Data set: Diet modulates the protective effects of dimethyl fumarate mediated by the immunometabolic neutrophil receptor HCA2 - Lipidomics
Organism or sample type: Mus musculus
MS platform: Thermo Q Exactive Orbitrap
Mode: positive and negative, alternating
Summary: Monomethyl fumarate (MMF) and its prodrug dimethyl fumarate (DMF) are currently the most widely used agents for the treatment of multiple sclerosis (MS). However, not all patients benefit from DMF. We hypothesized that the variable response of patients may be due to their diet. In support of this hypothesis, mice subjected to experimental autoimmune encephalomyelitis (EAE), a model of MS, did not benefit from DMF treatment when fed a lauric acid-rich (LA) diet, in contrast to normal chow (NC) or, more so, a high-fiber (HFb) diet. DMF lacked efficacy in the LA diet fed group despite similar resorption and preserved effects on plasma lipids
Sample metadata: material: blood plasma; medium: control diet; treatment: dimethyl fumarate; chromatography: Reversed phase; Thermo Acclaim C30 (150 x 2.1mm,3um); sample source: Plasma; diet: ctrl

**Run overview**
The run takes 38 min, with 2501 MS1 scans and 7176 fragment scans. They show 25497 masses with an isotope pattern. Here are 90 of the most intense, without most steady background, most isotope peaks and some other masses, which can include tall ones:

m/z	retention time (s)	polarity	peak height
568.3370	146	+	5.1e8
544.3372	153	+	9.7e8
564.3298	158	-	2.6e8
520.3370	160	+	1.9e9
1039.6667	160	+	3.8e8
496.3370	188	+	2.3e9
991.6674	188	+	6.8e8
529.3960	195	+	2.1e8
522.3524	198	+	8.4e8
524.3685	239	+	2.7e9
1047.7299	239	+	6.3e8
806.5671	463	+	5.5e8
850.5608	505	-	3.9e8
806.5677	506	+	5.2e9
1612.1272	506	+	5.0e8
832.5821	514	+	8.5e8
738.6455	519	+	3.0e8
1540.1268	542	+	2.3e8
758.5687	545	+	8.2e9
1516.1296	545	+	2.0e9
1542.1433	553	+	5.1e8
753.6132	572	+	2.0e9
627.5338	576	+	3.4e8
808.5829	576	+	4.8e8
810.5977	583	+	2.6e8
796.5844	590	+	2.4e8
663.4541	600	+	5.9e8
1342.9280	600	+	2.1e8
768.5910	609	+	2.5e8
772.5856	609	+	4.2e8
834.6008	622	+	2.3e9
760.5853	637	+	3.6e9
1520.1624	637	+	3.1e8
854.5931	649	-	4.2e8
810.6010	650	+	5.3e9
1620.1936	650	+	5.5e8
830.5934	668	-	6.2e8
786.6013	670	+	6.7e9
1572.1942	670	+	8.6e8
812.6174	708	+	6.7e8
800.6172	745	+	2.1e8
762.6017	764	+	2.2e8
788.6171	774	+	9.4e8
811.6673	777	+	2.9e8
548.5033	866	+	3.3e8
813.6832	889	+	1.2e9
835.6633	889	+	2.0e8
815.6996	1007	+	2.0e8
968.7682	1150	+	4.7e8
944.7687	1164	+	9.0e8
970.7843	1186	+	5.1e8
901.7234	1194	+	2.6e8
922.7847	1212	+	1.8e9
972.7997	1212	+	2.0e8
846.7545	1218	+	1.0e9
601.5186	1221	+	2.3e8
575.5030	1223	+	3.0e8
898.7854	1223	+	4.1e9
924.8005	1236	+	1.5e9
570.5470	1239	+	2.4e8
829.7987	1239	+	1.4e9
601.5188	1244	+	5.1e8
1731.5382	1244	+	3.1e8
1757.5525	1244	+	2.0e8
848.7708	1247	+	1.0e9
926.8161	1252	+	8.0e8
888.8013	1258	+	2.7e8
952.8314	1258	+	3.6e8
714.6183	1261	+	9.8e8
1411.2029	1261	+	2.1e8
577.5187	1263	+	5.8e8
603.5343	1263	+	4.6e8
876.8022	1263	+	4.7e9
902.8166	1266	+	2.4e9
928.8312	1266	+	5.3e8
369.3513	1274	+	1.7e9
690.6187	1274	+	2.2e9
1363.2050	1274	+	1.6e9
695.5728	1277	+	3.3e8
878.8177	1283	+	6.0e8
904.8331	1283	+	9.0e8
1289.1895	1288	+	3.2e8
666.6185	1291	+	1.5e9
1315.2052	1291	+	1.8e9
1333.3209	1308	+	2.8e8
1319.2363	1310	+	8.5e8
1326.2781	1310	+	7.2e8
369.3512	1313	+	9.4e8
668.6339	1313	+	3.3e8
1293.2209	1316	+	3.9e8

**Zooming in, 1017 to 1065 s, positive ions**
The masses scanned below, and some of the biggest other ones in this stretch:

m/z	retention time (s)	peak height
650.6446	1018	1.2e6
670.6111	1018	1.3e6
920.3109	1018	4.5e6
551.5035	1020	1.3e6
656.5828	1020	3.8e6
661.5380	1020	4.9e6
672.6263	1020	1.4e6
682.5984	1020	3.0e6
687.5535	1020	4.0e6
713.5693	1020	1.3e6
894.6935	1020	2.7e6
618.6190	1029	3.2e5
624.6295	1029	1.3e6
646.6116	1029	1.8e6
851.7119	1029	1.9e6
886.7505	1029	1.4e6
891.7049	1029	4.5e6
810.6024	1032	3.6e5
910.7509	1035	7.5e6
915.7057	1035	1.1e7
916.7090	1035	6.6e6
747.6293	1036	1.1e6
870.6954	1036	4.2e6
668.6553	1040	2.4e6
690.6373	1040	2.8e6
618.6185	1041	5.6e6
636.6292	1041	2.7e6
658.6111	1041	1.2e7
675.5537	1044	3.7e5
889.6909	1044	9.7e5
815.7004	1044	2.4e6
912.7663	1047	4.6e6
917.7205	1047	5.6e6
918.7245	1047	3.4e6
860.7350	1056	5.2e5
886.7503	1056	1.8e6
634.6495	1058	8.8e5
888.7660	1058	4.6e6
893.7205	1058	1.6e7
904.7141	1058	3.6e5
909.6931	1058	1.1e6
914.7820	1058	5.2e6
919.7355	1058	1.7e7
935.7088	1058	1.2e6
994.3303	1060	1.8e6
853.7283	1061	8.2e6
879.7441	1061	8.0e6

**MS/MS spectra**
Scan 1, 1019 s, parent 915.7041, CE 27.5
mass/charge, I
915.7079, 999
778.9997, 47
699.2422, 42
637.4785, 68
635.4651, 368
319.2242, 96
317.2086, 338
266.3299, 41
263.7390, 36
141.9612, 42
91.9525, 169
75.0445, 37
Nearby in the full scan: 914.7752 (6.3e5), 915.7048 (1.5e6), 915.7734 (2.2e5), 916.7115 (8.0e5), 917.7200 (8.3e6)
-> Tentative composition C57H96NaO7+.
Fragment ions: 915.7079: C57H96NaO7+ (precursor); 637.4785: C39H66NaO5+; 319.2242: C18H32NaO3+; 317.2086: C18H30NaO3+; 75.0445: C3H7O2+

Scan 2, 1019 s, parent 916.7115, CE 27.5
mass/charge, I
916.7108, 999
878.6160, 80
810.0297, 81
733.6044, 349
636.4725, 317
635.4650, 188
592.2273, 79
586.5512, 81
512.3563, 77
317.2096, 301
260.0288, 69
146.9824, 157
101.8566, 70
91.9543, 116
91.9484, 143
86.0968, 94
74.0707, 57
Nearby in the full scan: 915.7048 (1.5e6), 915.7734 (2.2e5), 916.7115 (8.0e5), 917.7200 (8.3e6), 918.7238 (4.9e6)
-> Small ions: 86.0968 C5H12N+, 74.0707 C2H8N3+.

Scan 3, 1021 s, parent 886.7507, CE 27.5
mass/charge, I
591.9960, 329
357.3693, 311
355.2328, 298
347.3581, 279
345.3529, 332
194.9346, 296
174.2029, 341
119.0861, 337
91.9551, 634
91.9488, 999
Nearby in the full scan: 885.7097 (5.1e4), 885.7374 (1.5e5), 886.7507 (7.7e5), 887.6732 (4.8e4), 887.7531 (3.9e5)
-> Tentative composition C55H100NO7+. Another ion of the same compound would help confirm this. Much of the strong signal is not assigned to this ion.

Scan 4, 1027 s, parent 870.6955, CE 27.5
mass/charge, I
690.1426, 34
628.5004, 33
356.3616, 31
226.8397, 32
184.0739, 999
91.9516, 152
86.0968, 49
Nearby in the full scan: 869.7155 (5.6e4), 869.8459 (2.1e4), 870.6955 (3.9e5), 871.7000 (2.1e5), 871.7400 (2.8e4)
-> Fragments are those of a phosphatidylcholine. Mass fits PC 42:2, C50H96NO8P, as [M+H]+.
Fragment ions: 184.0739: C5H15NO4P+; 86.0968: C5H12N+

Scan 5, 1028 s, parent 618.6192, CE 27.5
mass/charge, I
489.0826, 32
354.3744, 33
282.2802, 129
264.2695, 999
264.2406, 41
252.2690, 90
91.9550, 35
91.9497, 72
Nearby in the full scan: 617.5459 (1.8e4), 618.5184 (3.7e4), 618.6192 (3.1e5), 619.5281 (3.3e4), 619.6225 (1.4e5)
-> Lipid: Cer 18:1;O2/23:0 (C41H81NO3, [M+H-H2O]+).
Fragment ions: 282.2802: C18H36NO+; 264.2695: C18H34N+; 252.2690: C17H34N+

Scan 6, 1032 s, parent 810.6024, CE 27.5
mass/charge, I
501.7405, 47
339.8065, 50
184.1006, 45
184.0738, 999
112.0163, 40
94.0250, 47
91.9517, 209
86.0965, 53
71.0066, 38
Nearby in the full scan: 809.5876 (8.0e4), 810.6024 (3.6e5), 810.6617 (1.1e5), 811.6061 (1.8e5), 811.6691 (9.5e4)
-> PC 38:4, C46H84NO8P, [M+H]+; phosphatidylcholine by its class-specific fragments.
Fragment ions: 184.0738: C5H15NO4P+; 112.0163: CH7NO3P+; 86.0965: C5H12N+

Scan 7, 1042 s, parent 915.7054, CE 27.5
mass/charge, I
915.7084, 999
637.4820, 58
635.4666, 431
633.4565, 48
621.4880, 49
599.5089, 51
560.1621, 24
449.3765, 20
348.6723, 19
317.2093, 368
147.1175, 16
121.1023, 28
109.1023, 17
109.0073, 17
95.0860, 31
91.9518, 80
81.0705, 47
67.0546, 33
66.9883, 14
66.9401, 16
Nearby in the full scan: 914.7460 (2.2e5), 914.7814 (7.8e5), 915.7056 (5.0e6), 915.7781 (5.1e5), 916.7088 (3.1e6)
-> Small ions: 121.1023 C9H13+, 95.0860 C7H11+, 81.0705 C6H9+, 67.0546 C5H7+.

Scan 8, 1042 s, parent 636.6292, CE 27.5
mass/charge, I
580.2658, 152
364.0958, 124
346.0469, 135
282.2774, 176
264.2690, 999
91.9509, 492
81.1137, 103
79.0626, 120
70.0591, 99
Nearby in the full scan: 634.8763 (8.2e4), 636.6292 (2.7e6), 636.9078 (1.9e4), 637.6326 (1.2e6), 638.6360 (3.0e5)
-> ceramide; Cer 18:1;O2/23:0; C41H81NO3; [M+H]+.
Fragment ions: 264.2690: C18H34N+

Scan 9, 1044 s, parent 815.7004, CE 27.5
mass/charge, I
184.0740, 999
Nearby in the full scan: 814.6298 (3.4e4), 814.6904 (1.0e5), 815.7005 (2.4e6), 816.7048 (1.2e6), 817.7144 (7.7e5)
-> sphingomyelin; SM 42:1;O2; C47H95N2O6P; [M+H]+. Sum composition; the individual chains are not resolved.
Fragment ions: 184.0740: C5H15NO4P+

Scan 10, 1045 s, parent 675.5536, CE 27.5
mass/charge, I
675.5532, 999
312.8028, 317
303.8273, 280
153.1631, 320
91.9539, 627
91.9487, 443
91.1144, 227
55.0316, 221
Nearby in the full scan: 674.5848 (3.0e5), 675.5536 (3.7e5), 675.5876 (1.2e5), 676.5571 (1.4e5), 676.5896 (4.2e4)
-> Reads as inorganic or metal-containing ion. Estimated probability 0.65.

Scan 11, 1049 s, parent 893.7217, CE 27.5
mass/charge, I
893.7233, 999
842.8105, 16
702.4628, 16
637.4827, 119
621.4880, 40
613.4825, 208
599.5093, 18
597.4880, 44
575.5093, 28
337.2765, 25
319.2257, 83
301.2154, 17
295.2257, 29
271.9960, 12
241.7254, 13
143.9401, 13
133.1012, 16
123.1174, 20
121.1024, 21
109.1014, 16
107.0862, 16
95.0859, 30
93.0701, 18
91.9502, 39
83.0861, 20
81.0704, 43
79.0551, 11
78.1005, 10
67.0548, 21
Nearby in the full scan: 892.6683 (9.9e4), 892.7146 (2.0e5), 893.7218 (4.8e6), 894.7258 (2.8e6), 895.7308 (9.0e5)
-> Tentative composition C55H98NaO7+.
Fragment ions: 893.7233: C55H98NaO7+ (precursor); 637.4827: C39H66NaO5+; 621.4880: C39H66NaO4+; 599.5093: C39H67O4+; 575.5093: C37H67O4+; 337.2765: C21H37O3+; 133.1012: C10H13+; 123.1174: C9H15+; 121.1024: C9H13+; 109.1014: C8H13+; 107.0862: C8H11+; 95.0859: C7H11+; 93.0701: C7H9+; 83.0861: C6H11+; 81.0704: C6H9+; 79.0551: C6H7+; 67.0548: C5H7+

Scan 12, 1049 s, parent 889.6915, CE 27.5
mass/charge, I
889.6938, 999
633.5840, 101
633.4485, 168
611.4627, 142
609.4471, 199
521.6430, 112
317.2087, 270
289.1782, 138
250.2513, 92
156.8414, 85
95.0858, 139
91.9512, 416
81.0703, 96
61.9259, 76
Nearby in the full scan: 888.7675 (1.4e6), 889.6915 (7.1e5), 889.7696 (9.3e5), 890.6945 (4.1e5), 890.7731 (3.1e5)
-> Small ions: 95.0858 C7H11+, 81.0703 C6H9+. The spectrum may be mixed.

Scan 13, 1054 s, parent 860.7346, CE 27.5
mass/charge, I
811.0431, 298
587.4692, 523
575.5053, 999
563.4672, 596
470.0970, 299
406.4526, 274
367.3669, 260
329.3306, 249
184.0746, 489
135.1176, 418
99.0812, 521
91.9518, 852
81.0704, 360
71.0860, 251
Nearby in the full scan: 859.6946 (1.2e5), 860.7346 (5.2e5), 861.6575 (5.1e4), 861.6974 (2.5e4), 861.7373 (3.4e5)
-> Small ions: 135.1176 C10H15+, 81.0704 C6H9+, 71.0860 C5H11+.

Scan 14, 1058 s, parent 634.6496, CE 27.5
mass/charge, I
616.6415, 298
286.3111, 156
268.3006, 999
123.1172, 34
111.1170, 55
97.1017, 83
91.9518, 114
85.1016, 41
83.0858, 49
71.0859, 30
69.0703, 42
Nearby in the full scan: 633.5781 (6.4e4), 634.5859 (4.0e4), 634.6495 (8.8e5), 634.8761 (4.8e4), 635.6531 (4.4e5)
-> Ion formula C42H84NO2+; adduct and structure open. Estimated probability 1.00.
Fragment ions: 616.6415: C42H82NO+ (loss of H2O); 286.3111: C18H40NO+; 268.3006: C18H38N+; 111.1170: C8H15+; 97.1017: C7H13+; 85.1016: C6H13+; 83.0858: C6H11+; 69.0703: C5H9+

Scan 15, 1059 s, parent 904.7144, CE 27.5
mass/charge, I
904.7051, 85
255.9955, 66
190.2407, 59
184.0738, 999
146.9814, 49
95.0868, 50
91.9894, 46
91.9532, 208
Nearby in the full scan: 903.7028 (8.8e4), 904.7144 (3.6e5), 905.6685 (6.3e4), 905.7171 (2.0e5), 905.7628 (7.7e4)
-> Probably PC O-46:6, C54H98NO7P, as [M+H]+. Estimated probability 0.84.
Fragment ions: 184.0738: C5H15NO4P+; 95.0868: C7H11+

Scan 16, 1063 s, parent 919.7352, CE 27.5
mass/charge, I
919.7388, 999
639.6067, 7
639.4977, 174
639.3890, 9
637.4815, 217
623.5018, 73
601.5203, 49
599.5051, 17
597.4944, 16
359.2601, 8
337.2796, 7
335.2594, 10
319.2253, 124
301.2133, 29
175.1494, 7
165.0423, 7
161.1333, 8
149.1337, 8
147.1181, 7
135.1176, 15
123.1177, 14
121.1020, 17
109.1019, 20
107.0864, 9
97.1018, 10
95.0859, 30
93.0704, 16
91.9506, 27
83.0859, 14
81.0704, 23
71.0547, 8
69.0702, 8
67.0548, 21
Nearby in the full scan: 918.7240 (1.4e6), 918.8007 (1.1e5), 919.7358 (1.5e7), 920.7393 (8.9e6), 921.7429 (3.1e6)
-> Tentative composition C57H100NaO7+.
Fragment ions: 919.7388: C57H100NaO7+ (precursor); 597.4944: C39H65O4+; 301.2133: C18H30NaO2+; 135.1176: C10H15+; 123.1177: C9H15+; 121.1020: C9H13+; 109.1019: C8H13+; 107.0864: C8H11+; 97.1018: C7H13+; 95.0859: C7H11+; 93.0704: C7H9+; 83.0859: C6H11+; 81.0704: C6H9+; 67.0548: C5H7+

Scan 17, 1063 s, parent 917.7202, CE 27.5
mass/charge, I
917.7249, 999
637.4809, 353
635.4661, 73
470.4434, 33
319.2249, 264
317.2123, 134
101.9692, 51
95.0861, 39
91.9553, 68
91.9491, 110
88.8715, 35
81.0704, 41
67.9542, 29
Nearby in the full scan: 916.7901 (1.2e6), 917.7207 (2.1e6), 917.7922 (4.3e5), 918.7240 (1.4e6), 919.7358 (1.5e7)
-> C57H98NaO7+; most likely C57H98O7 as [M+Na]+. No structure assigned. Estimated probability 0.74. Likely class: Glycerolipids.
Fragment ions: 917.7249: C57H98NaO7+ (precursor); 319.2249: C18H32NaO3+; 95.0861: C7H11+; 81.0704: C6H9+

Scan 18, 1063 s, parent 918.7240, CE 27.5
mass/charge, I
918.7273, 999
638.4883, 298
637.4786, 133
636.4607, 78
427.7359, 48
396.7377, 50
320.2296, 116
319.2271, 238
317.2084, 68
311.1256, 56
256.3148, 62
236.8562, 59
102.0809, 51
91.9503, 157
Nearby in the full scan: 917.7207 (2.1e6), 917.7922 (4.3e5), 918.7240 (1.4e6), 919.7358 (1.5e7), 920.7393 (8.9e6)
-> Tentative composition C57H98NaO7+.

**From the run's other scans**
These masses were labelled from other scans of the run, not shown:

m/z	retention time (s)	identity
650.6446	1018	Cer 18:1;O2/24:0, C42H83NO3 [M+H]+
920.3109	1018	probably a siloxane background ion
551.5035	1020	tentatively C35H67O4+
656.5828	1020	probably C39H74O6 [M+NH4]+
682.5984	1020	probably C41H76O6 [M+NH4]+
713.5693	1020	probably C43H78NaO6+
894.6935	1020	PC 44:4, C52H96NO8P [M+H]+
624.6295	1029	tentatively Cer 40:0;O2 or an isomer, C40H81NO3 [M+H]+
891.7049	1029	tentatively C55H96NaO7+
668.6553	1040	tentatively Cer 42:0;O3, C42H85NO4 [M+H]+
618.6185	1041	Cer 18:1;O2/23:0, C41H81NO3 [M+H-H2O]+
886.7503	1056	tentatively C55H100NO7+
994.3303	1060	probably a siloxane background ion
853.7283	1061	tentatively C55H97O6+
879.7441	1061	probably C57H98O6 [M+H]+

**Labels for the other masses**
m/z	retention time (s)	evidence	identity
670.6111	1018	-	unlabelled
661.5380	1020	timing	probably [M+Na]+ of the molecule that gives 656.5828 (C39H74O6)
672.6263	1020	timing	probably [M+Na]+ of the molecule that gives 650.6446 (Cer 18:1;O2/24:0)
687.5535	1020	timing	probably [M+Na]+ of the molecule that gives 682.5984 (C41H76O6)
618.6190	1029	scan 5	Cer 18:1;O2/23:0, C41H81NO3 [M+H-H2O]+
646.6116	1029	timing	probably [M+Na]+ of the molecule that gives 624.6295 (tentatively Cer 40:0;O2 or an isomer)
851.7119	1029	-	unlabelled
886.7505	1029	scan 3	tentatively C55H100NO7+ (the spectrum may be mixed)
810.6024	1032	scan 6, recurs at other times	PC 38:4, C46H84NO8P [M+H]+ (perhaps background, or a peak's tail)
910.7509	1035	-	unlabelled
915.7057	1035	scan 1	tentatively C57H96NaO7+
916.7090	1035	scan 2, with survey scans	probably an isotope peak of 915.7057
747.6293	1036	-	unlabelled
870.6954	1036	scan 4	PC 42:2, C50H96NO8P [M+H]+
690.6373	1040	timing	probably [M+Na]+ of the molecule that gives 668.6553 (tentatively Cer 42:0;O3)
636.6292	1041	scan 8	Cer 18:1;O2/23:0, C41H81NO3 [M+H]+
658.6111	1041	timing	probably [M+Na]+ of the molecule that gives 636.6292 (Cer 18:1;O2/23:0)
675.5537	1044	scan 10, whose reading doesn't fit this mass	unlabelled
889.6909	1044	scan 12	unlabelled
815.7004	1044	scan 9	SM 42:1;O2, C47H95N2O6P [M+H]+
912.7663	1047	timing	probably [M+NH4]+ of the molecule that gives 917.7205 (C57H98O7)
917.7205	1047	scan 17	probably C57H98O7 [M+Na]+
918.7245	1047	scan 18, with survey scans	probably an isotope peak of 917.7205
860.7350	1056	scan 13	unlabelled
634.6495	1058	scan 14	C42H84NO2+
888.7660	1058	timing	probably [M+NH4]+ of the molecule that gives 893.7205 (tentatively C55H98O7)
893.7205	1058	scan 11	tentatively C55H98NaO7+, which with 888.7660 and 909.6931 fits [M+Na]+ of C55H98O7
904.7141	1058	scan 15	likely PC O-46:6, C54H98NO7P [M+H]+
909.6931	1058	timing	probably [M+K]+ of the molecule that gives 893.7205 (tentatively C55H98O7)
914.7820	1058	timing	probably [M+NH4]+ of the molecule that gives 919.7355 (tentatively C57H100O7)
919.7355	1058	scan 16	tentatively C57H100NaO7+, which with 914.7820 and 935.7088 fits [M+Na]+ of C57H100O7
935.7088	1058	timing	probably [M+K]+ of the molecule that gives 919.7355 (tentatively C57H100O7)

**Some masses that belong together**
- At 1018 s, 2 masses probably come from one molecule, Cer 18:1;O2/24:0 (C42H83NO3): 650.6446 [M+H]+ and 672.6263 [M+Na]+.
- At 1020 s, 2 masses probably come from one molecule, C39H74O6: 656.5828 [M+NH4]+ and 661.5380 [M+Na]+.
- At 1020 s, 2 masses probably come from one molecule, C41H76O6: 682.5984 [M+NH4]+ and 687.5535 [M+Na]+.
- At 1029 s, 2 masses probably come from one molecule, tentatively Cer 40:0;O2 or an isomer (C40H81NO3): 624.6295 [M+H]+ and 646.6116 [M+Na]+.
- At 1040 s, 2 masses probably come from one molecule, tentatively Cer 42:0;O3 (C42H85NO4): 668.6553 [M+H]+ and 690.6373 [M+Na]+.
- At 1041 s, 2 masses probably come from one molecule, Cer 18:1;O2/23:0 (C41H81NO3): 636.6292 [M+H]+ and 658.6111 [M+Na]+.
- At 1047 s, 2 masses probably come from one molecule, C57H98O7: 917.7205 [M+Na]+ and 912.7663 [M+NH4]+.
- At 1058 s, 3 masses probably come from one molecule, C57H100O7: 919.7355 [M+Na]+, 914.7820 [M+NH4]+ and 935.7088 [M+K]+.
- At 1058 s, 3 masses probably come from one molecule, C55H98O7: 893.7205 [M+Na]+, 888.7660 [M+NH4]+ and 909.6931 [M+K]+.